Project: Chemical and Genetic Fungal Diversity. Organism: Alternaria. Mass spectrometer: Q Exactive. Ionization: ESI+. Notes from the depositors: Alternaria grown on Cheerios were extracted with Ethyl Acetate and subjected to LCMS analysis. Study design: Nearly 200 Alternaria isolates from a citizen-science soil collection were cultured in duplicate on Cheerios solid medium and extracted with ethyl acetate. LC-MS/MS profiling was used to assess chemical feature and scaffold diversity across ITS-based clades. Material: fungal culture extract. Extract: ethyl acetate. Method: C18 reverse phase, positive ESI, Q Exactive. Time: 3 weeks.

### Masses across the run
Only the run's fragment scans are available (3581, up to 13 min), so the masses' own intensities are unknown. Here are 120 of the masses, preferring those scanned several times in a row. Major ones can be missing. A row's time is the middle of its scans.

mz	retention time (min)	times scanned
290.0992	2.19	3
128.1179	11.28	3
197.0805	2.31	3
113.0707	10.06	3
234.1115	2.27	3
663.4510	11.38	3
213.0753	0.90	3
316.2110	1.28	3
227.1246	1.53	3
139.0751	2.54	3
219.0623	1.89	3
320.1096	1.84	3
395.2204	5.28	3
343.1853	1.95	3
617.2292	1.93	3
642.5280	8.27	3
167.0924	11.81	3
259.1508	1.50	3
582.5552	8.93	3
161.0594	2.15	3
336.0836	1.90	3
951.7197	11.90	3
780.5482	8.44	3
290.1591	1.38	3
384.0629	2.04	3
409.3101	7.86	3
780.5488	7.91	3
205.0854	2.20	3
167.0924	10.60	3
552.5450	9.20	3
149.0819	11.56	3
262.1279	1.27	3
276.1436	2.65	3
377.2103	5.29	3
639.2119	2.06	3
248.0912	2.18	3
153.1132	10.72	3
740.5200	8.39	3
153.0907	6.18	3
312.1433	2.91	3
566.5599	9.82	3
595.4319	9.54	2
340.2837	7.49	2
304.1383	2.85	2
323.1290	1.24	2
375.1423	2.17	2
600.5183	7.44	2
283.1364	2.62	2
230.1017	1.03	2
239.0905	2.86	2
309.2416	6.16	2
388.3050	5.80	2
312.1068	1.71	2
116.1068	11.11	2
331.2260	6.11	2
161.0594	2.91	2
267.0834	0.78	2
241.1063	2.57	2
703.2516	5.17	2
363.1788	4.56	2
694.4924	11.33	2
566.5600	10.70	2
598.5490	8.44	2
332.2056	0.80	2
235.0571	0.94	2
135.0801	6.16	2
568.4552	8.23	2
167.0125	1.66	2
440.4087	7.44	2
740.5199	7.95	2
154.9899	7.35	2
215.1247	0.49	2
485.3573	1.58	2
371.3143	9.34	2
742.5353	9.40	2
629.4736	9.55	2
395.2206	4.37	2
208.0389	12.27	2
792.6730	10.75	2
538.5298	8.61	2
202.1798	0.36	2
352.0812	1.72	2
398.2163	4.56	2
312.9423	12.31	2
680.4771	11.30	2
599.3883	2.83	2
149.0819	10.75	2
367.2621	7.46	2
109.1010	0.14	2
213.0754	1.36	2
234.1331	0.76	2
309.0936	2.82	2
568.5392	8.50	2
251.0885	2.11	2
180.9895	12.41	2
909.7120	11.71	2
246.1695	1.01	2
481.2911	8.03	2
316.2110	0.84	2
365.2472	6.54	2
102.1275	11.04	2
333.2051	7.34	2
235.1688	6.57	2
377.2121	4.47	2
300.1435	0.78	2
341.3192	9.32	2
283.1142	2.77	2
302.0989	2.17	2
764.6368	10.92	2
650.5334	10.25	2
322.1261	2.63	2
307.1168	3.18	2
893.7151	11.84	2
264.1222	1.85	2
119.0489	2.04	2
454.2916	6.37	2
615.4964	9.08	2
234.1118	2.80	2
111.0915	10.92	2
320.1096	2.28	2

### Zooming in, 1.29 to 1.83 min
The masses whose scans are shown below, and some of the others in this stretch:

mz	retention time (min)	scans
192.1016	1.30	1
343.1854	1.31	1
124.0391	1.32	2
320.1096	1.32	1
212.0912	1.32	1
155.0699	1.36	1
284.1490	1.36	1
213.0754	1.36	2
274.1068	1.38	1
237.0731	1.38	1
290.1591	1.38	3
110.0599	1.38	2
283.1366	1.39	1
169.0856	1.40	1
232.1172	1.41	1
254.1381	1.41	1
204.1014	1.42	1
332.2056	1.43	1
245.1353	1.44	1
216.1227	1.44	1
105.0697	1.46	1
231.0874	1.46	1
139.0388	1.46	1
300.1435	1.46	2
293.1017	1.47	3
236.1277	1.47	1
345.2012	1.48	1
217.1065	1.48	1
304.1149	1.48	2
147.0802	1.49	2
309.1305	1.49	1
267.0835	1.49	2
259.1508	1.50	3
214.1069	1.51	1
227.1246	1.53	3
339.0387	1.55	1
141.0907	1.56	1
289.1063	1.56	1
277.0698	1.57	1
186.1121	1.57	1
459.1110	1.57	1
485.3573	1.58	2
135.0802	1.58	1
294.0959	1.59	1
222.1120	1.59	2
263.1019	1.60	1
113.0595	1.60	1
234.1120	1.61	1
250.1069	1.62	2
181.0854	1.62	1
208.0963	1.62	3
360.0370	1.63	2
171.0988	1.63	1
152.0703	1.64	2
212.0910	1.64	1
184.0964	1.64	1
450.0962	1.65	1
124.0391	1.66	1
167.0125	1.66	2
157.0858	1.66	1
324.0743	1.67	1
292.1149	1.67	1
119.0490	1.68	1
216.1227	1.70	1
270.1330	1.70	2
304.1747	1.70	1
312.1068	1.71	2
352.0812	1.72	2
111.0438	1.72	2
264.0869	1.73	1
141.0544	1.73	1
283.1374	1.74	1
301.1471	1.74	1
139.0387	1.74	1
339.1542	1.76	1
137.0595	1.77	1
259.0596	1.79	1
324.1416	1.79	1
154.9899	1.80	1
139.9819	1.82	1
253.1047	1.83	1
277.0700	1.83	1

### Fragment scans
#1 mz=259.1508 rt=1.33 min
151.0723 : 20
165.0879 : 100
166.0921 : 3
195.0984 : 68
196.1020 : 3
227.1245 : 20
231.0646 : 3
Likely formula C9H18N6O3 ([M+H]+, ion C9H19N6O3+). Class: Triazines.
Ranked candidates for C9H18N6O3 [M+H]+: 45% COCNc1nc(NCOC)nc(NCOC)n1; 24% COCNc1nc(N)nc(N(COC)COC)n1; 31% not listed
Peaks: 227.1245 C8H15N6O2+ loss of CH4O; 195.0984 C7H11N6O+; 165.0879 C6H9N6+

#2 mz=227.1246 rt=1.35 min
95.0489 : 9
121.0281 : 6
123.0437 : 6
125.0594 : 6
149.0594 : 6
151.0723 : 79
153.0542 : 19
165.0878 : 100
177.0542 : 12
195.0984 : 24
Precursor loses CH4O to 195.0984. Small ions: 153.0542 C8H9O3+. Formula: undetermined. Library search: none.

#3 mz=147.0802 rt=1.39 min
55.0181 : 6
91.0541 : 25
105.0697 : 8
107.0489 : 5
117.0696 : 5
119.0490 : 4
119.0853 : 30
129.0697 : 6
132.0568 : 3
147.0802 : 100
Ion formula C10H11O+; adduct and structure open.
Peaks: 147.0802 C10H11O+ (precursor); 132.0568 C9H8O+•; 129.0697 C10H9+ loss of H2O; 119.0853 C9H11+ loss of CO; 119.0490 C8H7O+ loss of C2H4; 117.0696 C9H9+ loss of CH2O; 107.0489 C7H7O+ loss of C3H4; 105.0697 C8H9+ loss of C2H2O; 91.0541 C7H7+ loss of C3H4O; 55.0181 C3H3O+ loss of C7H8

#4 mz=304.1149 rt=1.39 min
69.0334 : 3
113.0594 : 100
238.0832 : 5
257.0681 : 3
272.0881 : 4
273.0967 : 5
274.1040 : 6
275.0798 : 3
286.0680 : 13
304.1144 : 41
Likely formula C14H19NO5 ([M+Na]+, ion C14H19NNaO5+).
Peaks: 304.1144 C14H19NNaO5+ (precursor); 274.1040 C13H17NNaO4+ loss of CH2O; 272.0881 C13H15NNaO4+ loss of CH4O; 113.0594 C6H9O2+ loss of C8H10NNaO3

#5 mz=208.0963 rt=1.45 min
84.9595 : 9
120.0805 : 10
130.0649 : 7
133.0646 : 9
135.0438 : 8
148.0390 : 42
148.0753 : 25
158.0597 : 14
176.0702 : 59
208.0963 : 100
Ion formula C11H14NO3+; adduct and structure open.
Peaks: 208.0963 C11H14NO3+ (precursor); 176.0702 C10H10NO2+ loss of CH4O; 158.0597 C10H8NO+; 148.0753 C9H10NO+ loss of C2H4O2; 148.0390 C8H6NO2+ loss of C3H8O; 135.0438 C8H7O2+ loss of C3H7NO; 133.0646 C9H9O+ loss of C2H5NO2; 130.0649 C9H8N+ loss of C2H6O3; 120.0805 C8H10N+ loss of C3H4O3

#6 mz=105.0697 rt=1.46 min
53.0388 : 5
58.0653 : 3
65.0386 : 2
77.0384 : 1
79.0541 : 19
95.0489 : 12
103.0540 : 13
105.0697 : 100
Ion formula C8H9+; adduct and structure open.

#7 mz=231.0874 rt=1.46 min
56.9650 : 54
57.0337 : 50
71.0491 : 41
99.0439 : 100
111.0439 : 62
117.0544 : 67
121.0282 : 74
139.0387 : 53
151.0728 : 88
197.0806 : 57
Small ions: 139.0387 C7H7O3+, 117.0544 C5H9O3+, 111.0439 C6H7O2+, 99.0439 C5H7O2+, 71.0491 C4H7O+, 57.0337 C3H5O+. Formula: undetermined. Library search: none.

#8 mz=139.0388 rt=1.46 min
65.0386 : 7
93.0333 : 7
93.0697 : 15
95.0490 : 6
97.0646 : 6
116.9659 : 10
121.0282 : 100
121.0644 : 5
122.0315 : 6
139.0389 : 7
Ion formula C7H7O3+; adduct and structure open.
Peaks: 139.0389 C7H7O3+ (precursor); 121.0282 C7H5O2+ loss of H2O; 95.0490 C6H7O+ loss of CO2; 93.0333 C6H5O+ loss of CH2O2; 65.0386 C5H5+ loss of C2H2O3

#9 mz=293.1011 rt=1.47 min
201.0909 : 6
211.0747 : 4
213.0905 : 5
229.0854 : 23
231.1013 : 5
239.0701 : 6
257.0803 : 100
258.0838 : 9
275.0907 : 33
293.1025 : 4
Formula C15H16O6, ion [M+H]+. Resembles Altenuene (OC1CC2(C)OC(=O)c3c(O)cc(OC)cc3C2=CC1O) but not peak for peak; possibly an isomer.
Peaks: 293.1025 C15H17O6+ (precursor); 275.0907 C15H15O5+ loss of H2O; 257.0803 C15H13O4+ loss of 2 H2O; 239.0701 C15H11O3+ loss of 3 H2O; 231.1013 C14H15O3+ loss of CH2O3; 229.0854 C14H13O3+ loss of CH2O2 + H2O; 213.0905 C14H13O2+ loss of CH4O4; 211.0747 C14H11O2+; 201.0909 C13H13O2+ loss of C2H4O4

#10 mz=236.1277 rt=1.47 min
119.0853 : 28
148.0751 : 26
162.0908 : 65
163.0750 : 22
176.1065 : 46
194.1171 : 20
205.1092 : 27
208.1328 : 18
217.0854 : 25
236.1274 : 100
Ion formula C13H18NO3+; adduct and structure open.
Peaks: 236.1274 C13H18NO3+ (precursor); 208.1328 C12H18NO2+ loss of CO; 205.1092 C12H15NO2+•; 194.1171 C11H16NO2+ loss of C2H2O; 176.1065 C11H14NO+ loss of C2H4O2; 163.0750 C10H11O2+ loss of C3H7NO; 162.0908 C10H12NO+ loss of C3H6O2; 148.0751 C9H10NO+ loss of C4H8O2; 119.0853 C9H11+ loss of C4H7NO3

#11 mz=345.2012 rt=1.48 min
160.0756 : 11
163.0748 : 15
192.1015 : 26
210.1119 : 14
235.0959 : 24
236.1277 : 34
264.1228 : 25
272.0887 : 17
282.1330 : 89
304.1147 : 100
Formula: undetermined. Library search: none.

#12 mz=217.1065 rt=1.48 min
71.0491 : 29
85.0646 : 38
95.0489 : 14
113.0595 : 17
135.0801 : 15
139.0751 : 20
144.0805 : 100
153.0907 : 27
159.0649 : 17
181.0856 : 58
Likely formula C10H16O5 ([M+H]+, ion C10H17O5+).
Peaks: 181.0856 C10H13O3+ loss of 2 H2O; 159.0649 C7H11O4+ loss of C3H6O; 153.0907 C9H13O2+ loss of CH2O2 + H2O; 139.0751 C8H11O2+ loss of C2H6O3; 135.0801 C9H11O+; 113.0595 C6H9O2+ loss of C4H8O3; 95.0489 C6H7O+ loss of C4H10O4; 85.0646 C5H9O+ loss of C5H8O4; 71.0491 C4H7O+ loss of C6H10O4

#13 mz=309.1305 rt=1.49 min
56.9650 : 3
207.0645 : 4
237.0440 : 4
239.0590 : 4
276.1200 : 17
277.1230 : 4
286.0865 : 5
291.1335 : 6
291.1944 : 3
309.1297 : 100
Tentative composition C14H22NaO6+. This ion alone may not settle the call.

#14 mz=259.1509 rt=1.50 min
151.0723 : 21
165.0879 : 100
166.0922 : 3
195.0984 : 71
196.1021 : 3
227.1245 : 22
Likely formula C9H18N6O3 ([M+H]+, ion C9H19N6O3+). Class: Triazines.
Ranked candidates for C9H18N6O3 [M+H]+: 45% COCNc1nc(NCOC)nc(NCOC)n1; 24% COCNc1nc(N)nc(N(COC)COC)n1; 31% not listed
Peaks: 227.1245 C8H15N6O2+ loss of CH4O; 195.0984 C7H11N6O+; 165.0879 C6H9N6+

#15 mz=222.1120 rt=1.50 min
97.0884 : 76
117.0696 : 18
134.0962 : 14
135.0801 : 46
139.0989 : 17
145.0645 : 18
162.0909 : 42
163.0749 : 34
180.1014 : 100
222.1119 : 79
Ion formula C12H16NO3+; adduct and structure open.
Peaks: 222.1119 C12H16NO3+ (precursor); 180.1014 C10H14NO2+ loss of C2H2O; 163.0749 C10H11O2+ loss of C2H5NO; 162.0909 C10H12NO+ loss of C2H4O2; 145.0645 C10H9O+ loss of C2H7NO2; 135.0801 C9H11O+ loss of C3H5NO2; 134.0962 C9H12N+ loss of C3H4O3; 117.0696 C9H9+ loss of C3H7NO3

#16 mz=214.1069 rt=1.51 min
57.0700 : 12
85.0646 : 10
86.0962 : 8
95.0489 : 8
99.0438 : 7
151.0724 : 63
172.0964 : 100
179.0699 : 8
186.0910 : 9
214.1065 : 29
Ion formula C10H16NO4+; adduct and structure open.
Peaks: 214.1065 C10H16NO4+ (precursor); 179.0699 C10H11O3+ loss of H2O + NH3; 172.0964 C8H14NO3+ loss of C2H2O; 99.0438 C5H7O2+ loss of C5H9NO2; 95.0489 C6H7O+ loss of C4H9NO3; 86.0962 C5H12N+ loss of C5H4O4; 85.0646 C5H9O+ loss of C5H7NO3; 57.0700 C4H9+ loss of C6H7NO4

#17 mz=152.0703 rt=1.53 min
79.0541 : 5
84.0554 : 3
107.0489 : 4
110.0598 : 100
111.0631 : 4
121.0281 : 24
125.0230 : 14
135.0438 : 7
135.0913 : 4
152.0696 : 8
Likely formula C8H9NO2 ([M+H]+, ion C8H10NO2+). Class: Benzene and substituted derivatives.
Peaks: 152.0696 C8H10NO2+ (precursor); 135.0438 C8H7O2+ loss of NH3; 121.0281 C7H5O2+ loss of CH5N; 110.0598 C6H8NO+ loss of C2H2O; 107.0489 C7H7O+ loss of CH3NO; 79.0541 C6H7+ loss of C2H3NO2

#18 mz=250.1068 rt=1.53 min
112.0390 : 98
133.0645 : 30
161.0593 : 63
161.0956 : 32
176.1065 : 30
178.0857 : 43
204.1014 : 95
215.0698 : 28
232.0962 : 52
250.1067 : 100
Ion formula C13H16NO4+; adduct and structure open.
Peaks: 250.1067 C13H16NO4+ (precursor); 232.0962 C13H14NO3+ loss of H2O; 215.0698 C13H11O3+ loss of H2O + NH3; 204.1014 C12H14NO2+ loss of CH2O2; 178.0857 C10H12NO2+ loss of C3H4O2; 176.1065 C11H14NO+ loss of C2H2O3; 161.0956 C11H13O+ loss of C2H3NO3; 161.0593 C10H9O2+ loss of C3H7NO2; 133.0645 C9H9O+ loss of C4H7NO3; 112.0390 C5H6NO2+ loss of C8H10O2

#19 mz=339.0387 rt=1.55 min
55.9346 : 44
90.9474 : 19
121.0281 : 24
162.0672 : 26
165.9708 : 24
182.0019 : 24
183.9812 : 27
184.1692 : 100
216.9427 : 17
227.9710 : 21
Probably not a sample metabolite as such: iron adduct ion, FeC13H17NO6+.

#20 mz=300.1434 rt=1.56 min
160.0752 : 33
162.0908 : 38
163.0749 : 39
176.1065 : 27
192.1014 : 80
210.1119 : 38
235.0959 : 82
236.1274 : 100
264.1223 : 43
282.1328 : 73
Likely formula C14H21NO6 ([M+H]+, ion C14H22NO6+).
Peaks: 282.1328 C14H20NO5+ loss of H2O; 264.1223 C14H18NO4+ loss of 2 H2O; 236.1274 C13H18NO3+ loss of CH2O2 + H2O; 235.0959 C13H15O4+; 210.1119 C11H16NO3+ loss of C3H6O3; 192.1014 C11H14NO2+ loss of C3H8O4; 176.1065 C11H14NO+ loss of C3H8O5; 163.0749 C10H11O2+ loss of C4H11NO4; 162.0908 C10H12NO+ loss of C4H10O5; 160.0752 C10H10NO+

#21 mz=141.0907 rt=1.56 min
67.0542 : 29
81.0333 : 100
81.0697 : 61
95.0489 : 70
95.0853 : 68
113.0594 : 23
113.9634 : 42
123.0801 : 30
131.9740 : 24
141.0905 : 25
Ion formula C8H13O2+; adduct and structure open.
Peaks: 141.0905 C8H13O2+ (precursor); 123.0801 C8H11O+ loss of H2O; 113.0594 C6H9O2+ loss of C2H4; 95.0853 C7H11+ loss of CH2O2; 95.0489 C6H7O+ loss of C2H6O; 81.0697 C6H9+ loss of C2H4O2; 81.0333 C5H5O+ loss of C3H8O; 67.0542 C5H7+ loss of C3H6O2

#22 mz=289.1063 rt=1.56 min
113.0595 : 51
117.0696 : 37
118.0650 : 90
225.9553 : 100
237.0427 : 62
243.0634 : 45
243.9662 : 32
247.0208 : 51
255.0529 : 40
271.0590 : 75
Tentative composition C16H17O5+.

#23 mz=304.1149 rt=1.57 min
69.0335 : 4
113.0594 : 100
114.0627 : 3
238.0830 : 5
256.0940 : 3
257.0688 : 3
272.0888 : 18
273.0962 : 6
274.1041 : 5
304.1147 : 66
Likely formula C14H19NO5 ([M+Na]+, ion C14H19NNaO5+).
Peaks: 304.1147 C14H19NNaO5+ (precursor); 274.1041 C13H17NNaO4+ loss of CH2O; 272.0888 C13H15NNaO4+ loss of CH4O; 113.0594 C6H9O2+ loss of C8H10NNaO3; 69.0335 C4H5O+

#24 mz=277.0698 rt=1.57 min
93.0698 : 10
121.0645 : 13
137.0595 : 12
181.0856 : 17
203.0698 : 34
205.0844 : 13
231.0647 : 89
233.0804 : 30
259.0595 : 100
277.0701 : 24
Likely formula C14H12O6 ([M+H]+, ion C14H13O6+).
Peaks: 277.0701 C14H13O6+ (precursor); 259.0595 C14H11O5+ loss of H2O; 233.0804 C13H13O4+ loss of CO2; 231.0647 C13H11O4+ loss of CH2O2; 203.0698 C12H11O3+ loss of C2H2O3; 137.0595 C8H9O2+ loss of C6H4O4; 121.0645 C8H9O+ loss of C6H4O5; 93.0698 C7H9+ loss of C7H4O6

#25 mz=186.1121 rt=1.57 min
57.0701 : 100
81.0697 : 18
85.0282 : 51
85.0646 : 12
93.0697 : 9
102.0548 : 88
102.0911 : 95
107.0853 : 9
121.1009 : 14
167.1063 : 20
Likely formula C9H15NO3 ([M+H]+, ion C9H16NO3+).
Ranked candidates for C9H15NO3 [M+H]+: 7% CC(=O)CC(=O)NC(=O)CC(C)C (in silico); 6% 2-methyl-N-(3-oxobutanoyl)butanamide, CCC(C)C(=O)NC(=O)CC(C)=O; 4% N-(3-oxobutanoyl)pentanamide, CCCCC(=O)NC(=O)CC(C)=O; 83% not listed
Peaks: 107.0853 C8H11+ loss of CH5NO3; 102.0911 C5H12NO+ loss of C4H4O2; 102.0548 C4H8NO2+ loss of C5H8O; 93.0697 C7H9+ loss of C2H7NO3; 85.0646 C5H9O+ loss of C4H7NO2; 85.0282 C4H5O2+ loss of C5H11NO; 81.0697 C6H9+ loss of C3H7NO3; 57.0701 C4H9+ loss of C5H7NO3

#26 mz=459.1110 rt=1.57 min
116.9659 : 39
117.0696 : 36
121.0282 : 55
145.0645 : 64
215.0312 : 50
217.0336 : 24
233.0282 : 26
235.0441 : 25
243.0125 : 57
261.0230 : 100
Probably not a sample metabolite as such: calcium adduct ion, CaC14H26N3O10Na+.

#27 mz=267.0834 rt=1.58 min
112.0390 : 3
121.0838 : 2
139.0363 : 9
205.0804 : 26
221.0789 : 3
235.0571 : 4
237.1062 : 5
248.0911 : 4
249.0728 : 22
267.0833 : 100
Likely formula C11H16O6 ([M+Na]+, ion C11H16NaO6+).

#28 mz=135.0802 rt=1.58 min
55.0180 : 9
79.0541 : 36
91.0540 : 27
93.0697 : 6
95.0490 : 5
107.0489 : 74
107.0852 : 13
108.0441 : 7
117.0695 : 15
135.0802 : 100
Ion formula C9H11O+; adduct and structure open.
Peaks: 135.0802 C9H11O+ (precursor); 117.0695 C9H9+ loss of H2O; 107.0852 C8H11+ loss of CO; 107.0489 C7H7O+ loss of C2H4; 95.0490 C6H7O+ loss of C3H4; 93.0697 C7H9+ loss of C2H2O; 91.0540 C7H7+ loss of C2H4O; 79.0541 C6H7+ loss of C3H4O; 55.0180 C3H3O+ loss of C6H8

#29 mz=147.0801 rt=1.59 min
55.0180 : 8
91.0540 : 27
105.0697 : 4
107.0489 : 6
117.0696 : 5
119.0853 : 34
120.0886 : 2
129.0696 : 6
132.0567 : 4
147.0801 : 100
Ion formula C10H11O+; adduct and structure open.
Peaks: 147.0801 C10H11O+ (precursor); 132.0567 C9H8O+•; 129.0696 C10H9+ loss of H2O; 119.0853 C9H11+ loss of CO; 117.0696 C9H9+ loss of CH2O; 107.0489 C7H7O+ loss of C3H4; 105.0697 C8H9+ loss of C2H2O; 91.0540 C7H7+ loss of C3H4O; 55.0180 C3H3O+ loss of C7H8

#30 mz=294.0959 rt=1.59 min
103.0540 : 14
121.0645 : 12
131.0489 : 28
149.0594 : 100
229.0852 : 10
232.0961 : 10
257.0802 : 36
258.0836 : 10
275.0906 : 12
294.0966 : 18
Tentative composition C14H16NO6+. This ion alone may not settle the call.
Peaks: 294.0966 C14H16NO6+ (precursor); 232.0961 C13H14NO3+ loss of CH2O3; 149.0594 C9H9O2+ loss of C5H7NO4; 131.0489 C9H7O+ loss of C5H9NO5; 121.0645 C8H9O+ loss of C6H7NO5; 103.0540 C8H7+ loss of C6H9NO6

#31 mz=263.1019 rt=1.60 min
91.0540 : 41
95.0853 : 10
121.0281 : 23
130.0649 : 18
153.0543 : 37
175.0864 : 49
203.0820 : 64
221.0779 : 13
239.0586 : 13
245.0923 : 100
Likely formula C13H14N2O4 ([M+H]+, ion C13H15N2O4+). Class: Carboxylic acids and derivatives.
Ranked candidates for C13H14N2O4 [M+H]+: 46% O=C(O)CC1NC(=O)C(Cc2ccccc2)NC1=O; 54% not listed
Peaks: 245.0923 C13H13N2O3+ loss of H2O; 203.0820 C11H11N2O2+ loss of C2H4O2; 175.0864 C10H11N2O+ loss of C3H4O3; 153.0543 C8H9O3+ loss of C5H6N2O; 130.0649 C9H8N+ loss of C4H7NO4; 121.0281 C7H5O2+ loss of C6H10N2O2; 95.0853 C7H11+ loss of C6H4N2O4; 91.0540 C7H7+ loss of C6H8N2O4

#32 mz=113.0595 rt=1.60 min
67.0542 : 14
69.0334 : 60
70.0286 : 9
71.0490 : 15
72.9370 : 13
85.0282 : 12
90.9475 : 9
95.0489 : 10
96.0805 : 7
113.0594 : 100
Ion formula C6H9O2+; adduct and structure open.
Ranked candidates for C6H10O3 [M+H-H2O]+: 14% (Hydroxyethyl)methacrylate, C=C(C)C(=O)OCCO; 86% not listed
Peaks: 113.0594 C6H9O2+ (precursor); 95.0489 C6H7O+ loss of H2O; 85.0282 C4H5O2+ loss of C2H4; 71.0490 C4H7O+ loss of C2H2O; 69.0334 C4H5O+ loss of C2H4O; 67.0542 C5H7+ loss of CH2O2

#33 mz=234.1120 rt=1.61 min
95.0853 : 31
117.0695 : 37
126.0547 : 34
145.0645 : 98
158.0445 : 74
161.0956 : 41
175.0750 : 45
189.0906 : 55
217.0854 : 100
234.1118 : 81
Ion formula C13H16NO3+; adduct and structure open.
Peaks: 234.1118 C13H16NO3+ (precursor); 217.0854 C13H13O3+ loss of NH3; 189.0906 C12H13O2+ loss of CH3NO; 175.0750 C11H11O2+ loss of C2H5NO; 161.0956 C11H13O+ loss of C2H3NO2; 145.0645 C10H9O+ loss of C3H7NO2; 126.0547 C6H8NO2+ loss of C7H8O; 117.0695 C9H9+ loss of C4H7NO3; 95.0853 C7H11+ loss of C6H5NO3

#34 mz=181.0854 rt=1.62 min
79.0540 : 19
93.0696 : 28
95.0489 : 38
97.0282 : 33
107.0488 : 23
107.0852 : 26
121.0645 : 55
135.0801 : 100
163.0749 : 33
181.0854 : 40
Ion formula C10H13O3+; adduct and structure open.
Peaks: 181.0854 C10H13O3+ (precursor); 163.0749 C10H11O2+ loss of H2O; 135.0801 C9H11O+ loss of CH2O2; 121.0645 C8H9O+ loss of C2H4O2; 107.0852 C8H11+ loss of C2H2O3; 107.0488 C7H7O+ loss of C3H6O2; 97.0282 C5H5O2+ loss of C5H8O; 95.0489 C6H7O+ loss of C4H6O2; 93.0696 C7H9+ loss of C3H4O3; 79.0540 C6H7+ loss of C4H6O3

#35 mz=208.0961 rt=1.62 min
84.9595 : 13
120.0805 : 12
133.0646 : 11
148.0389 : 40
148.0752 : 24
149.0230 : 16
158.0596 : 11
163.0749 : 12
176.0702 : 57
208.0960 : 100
Tentative composition C11H14NO3+.
Peaks: 208.0960 C11H14NO3+ (precursor); 176.0702 C10H10NO2+ loss of CH4O; 163.0749 C10H11O2+ loss of CH3NO; 158.0596 C10H8NO+; 149.0230 C8H5O3+ loss of C3H9N; 148.0752 C9H10NO+ loss of C2H4O2; 148.0389 C8H6NO2+ loss of C3H8O; 133.0646 C9H9O+ loss of C2H5NO2; 120.0805 C8H10N+ loss of C3H4O3

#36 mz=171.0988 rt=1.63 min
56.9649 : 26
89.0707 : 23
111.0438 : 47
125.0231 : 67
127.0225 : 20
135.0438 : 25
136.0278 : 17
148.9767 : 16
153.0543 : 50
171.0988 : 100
Small ions: 111.0438 C6H7O2+. Formula: undetermined. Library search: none.

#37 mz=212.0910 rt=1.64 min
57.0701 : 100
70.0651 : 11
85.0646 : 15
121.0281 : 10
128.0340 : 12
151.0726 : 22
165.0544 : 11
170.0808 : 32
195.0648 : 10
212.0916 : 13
Ion formula C10H14NO4+; adduct and structure open.
Peaks: 212.0916 C10H14NO4+ (precursor); 195.0648 C10H11O4+ loss of NH3; 170.0808 C8H12NO3+ loss of C2H2O; 165.0544 C9H9O3+ loss of CH5NO; 128.0340 C5H6NO3+ loss of C5H8O; 121.0281 C7H5O2+ loss of C3H9NO2; 85.0646 C5H9O+ loss of C5H5NO3; 70.0651 C4H8N+ loss of C6H6O4; 57.0701 C4H9+ loss of C6H5NO4

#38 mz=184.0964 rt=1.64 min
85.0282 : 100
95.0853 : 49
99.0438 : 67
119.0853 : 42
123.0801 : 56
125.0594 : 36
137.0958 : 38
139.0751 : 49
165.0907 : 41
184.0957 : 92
Ion formula C9H14NO3+; adduct and structure open. A better scan would help confirm this.
Ranked candidates for C9H10O3 [M+NH4]+: 5% Paeonol, COc1ccc(C(C)=O)c(O)c1; 4% COc1ccc(C(C)=O)cc1O; 3% Acetovanillone, COc1cc(C(C)=O)ccc1O; 88% not listed
Peaks: 184.0957 C9H14NO3+ (precursor); 139.0751 C8H11O2+ loss of CH3NO; 125.0594 C7H9O2+ loss of C2H5NO; 123.0801 C8H11O+ loss of CH3NO2; 99.0438 C5H7O2+ loss of C4H7NO; 95.0853 C7H11+ loss of C2H3NO3; 85.0282 C4H5O2+ loss of C5H9NO

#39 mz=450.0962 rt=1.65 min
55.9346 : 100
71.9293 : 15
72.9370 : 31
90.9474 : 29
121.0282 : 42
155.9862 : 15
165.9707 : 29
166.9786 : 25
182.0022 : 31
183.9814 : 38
Formula: undetermined. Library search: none.

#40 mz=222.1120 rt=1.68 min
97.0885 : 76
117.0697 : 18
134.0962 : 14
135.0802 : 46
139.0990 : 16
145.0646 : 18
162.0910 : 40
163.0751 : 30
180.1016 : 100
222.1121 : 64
Ion formula C12H16NO3+; adduct and structure open.
Peaks: 222.1121 C12H16NO3+ (precursor); 180.1016 C10H14NO2+ loss of C2H2O; 163.0751 C10H11O2+ loss of C2H5NO; 162.0910 C10H12NO+ loss of C2H4O2; 145.0646 C10H9O+ loss of C2H7NO2; 135.0802 C9H11O+ loss of C3H5NO2; 134.0962 C9H12N+ loss of C3H4O3; 117.0697 C9H9+ loss of C3H7NO3

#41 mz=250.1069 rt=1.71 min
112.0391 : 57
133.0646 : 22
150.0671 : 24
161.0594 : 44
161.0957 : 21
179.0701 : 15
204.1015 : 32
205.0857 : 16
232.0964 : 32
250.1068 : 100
Ion formula C13H16NO4+; adduct and structure open.
Peaks: 250.1068 C13H16NO4+ (precursor); 232.0964 C13H14NO3+ loss of H2O; 205.0857 C12H13O3+ loss of CH3NO; 204.1015 C12H14NO2+ loss of CH2O2; 179.0701 C10H11O3+ loss of C3H5NO; 161.0957 C11H13O+ loss of C2H3NO3; 161.0594 C10H9O2+ loss of C3H7NO2; 150.0671 C9H10O2+•; 133.0646 C9H9O+ loss of C4H7NO3; 112.0391 C5H6NO2+ loss of C8H10O2

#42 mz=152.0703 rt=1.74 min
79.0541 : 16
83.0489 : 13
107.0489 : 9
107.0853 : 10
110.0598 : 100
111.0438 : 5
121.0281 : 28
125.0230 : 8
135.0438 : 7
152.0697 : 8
Ion formula C8H10NO2+; adduct and structure open.
Peaks: 152.0697 C8H10NO2+ (precursor); 135.0438 C8H7O2+ loss of NH3; 121.0281 C7H5O2+ loss of CH5N; 111.0438 C6H7O2+ loss of C2H3N; 110.0598 C6H8NO+ loss of C2H2O; 107.0489 C7H7O+ loss of CH3NO; 83.0489 C5H7O+ loss of C3H3NO; 79.0541 C6H7+ loss of C2H3NO2

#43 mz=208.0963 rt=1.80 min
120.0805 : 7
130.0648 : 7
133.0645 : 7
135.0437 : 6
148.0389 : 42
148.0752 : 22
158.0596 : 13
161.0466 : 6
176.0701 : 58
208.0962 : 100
Ion formula C11H14NO3+; adduct and structure open.
Peaks: 208.0962 C11H14NO3+ (precursor); 176.0701 C10H10NO2+ loss of CH4O; 158.0596 C10H8NO+; 148.0752 C9H10NO+ loss of C2H4O2; 148.0389 C8H6NO2+ loss of C3H8O; 135.0437 C8H7O2+ loss of C3H7NO; 133.0645 C9H9O+ loss of C2H5NO2; 130.0648 C9H8N+ loss of C2H6O3; 120.0805 C8H10N+ loss of C3H4O3

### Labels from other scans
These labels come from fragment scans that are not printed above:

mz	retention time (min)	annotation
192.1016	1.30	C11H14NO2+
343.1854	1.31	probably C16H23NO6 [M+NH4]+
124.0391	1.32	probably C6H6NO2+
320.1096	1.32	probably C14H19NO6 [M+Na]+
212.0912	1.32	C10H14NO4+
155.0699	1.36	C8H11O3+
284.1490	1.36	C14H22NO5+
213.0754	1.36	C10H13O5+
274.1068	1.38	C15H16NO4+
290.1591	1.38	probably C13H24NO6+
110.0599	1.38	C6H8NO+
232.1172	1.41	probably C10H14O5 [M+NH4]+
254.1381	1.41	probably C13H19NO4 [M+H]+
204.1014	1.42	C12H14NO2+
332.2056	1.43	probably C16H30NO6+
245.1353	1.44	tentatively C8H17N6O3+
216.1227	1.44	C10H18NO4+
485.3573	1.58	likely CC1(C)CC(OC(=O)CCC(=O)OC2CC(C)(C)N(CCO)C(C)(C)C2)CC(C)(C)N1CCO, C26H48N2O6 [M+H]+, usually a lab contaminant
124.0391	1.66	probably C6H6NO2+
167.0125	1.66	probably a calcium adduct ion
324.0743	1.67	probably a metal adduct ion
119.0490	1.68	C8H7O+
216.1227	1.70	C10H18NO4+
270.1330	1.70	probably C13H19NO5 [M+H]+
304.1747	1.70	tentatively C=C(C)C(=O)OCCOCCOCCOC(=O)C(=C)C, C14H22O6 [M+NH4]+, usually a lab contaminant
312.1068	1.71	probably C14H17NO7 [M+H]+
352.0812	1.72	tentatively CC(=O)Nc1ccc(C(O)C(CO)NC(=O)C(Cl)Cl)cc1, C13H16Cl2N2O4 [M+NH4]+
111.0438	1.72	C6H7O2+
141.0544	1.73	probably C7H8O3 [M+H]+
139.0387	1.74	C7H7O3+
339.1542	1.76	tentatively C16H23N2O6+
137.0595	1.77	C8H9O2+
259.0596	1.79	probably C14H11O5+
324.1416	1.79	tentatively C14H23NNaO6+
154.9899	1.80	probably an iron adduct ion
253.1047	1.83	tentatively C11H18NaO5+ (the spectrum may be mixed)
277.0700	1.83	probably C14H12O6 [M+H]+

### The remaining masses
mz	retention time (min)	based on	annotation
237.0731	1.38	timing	probably [M+Na]+ of the molecule that gives 232.1172 (C10H14O5)
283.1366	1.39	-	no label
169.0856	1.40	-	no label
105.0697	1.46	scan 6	probably C8H9+
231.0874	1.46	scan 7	no label
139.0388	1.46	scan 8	C7H7O3+
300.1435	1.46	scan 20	probably C14H21NO6 [M+H]+
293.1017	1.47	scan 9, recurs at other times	tentatively Altenuene or an isomer, C15H16O6 [M+H]+ (perhaps background, or a peak's tail)
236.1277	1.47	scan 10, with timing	probably [M+H-H2O]+ of the molecule that gives 254.1381 (C13H19NO4)
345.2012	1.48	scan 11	no label
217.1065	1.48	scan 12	probably C10H16O5 [M+H]+
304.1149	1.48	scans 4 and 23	probably C14H19NO5 [M+Na]+
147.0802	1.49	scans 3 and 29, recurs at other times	C10H11O+ (perhaps background, or a peak's tail)
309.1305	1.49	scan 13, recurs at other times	tentatively C14H22NaO6+ (perhaps background, or a peak's tail)
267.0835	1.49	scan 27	probably C11H16O6 [M+Na]+
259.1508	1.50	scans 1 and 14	probably C9H18N6O3 [M+H]+
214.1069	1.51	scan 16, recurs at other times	C10H16NO4+ (perhaps background, or a peak's tail)
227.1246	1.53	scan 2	no label
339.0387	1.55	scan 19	probably an iron adduct ion
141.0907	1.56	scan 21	C8H13O2+
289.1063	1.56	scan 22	tentatively C16H17O5+
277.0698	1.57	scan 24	probably C14H12O6 [M+H]+
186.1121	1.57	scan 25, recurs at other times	probably C9H15NO3 [M+H]+ (perhaps background, or a peak's tail)
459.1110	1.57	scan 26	probably a calcium adduct ion
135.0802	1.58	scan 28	C9H11O+
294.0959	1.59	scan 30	tentatively C14H16NO6+
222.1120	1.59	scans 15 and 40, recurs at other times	C12H16NO3+ (perhaps background, or a peak's tail)
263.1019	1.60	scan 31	probably C13H14N2O4 [M+H]+
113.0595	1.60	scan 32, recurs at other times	C6H9O2+ (perhaps background, or a peak's tail)
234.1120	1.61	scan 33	C13H16NO3+
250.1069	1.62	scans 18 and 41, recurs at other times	C13H16NO4+ (perhaps background, or a peak's tail)
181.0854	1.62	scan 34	C10H13O3+
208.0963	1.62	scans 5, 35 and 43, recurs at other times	C11H14NO3+ (perhaps background, or a peak's tail)
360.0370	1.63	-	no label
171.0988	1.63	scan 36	no label
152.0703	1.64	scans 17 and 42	probably C8H9NO2 [M+H]+
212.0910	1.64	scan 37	C10H14NO4+
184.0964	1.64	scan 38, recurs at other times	probably C9H14NO3+ (perhaps background, or a peak's tail)
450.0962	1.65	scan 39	no label
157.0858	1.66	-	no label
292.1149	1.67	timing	probably [M+Na]+ of the molecule that gives 270.1330 (C13H19NO5)
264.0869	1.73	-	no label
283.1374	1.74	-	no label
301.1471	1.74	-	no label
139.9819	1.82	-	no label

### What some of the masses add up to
- At 1.41 min, 2 masses probably come from one molecule, C10H14O5: 232.1172 [M+NH4]+ and 237.0731 [M+Na]+.
- At 1.41 min, 2 masses probably come from one molecule, C13H19NO4: 254.1381 [M+H]+ and 236.1277 [M+H-H2O]+.
- At 1.70 min, 2 masses probably come from one molecule, C13H19NO5: 270.1330 [M+H]+ and 292.1149 [M+Na]+.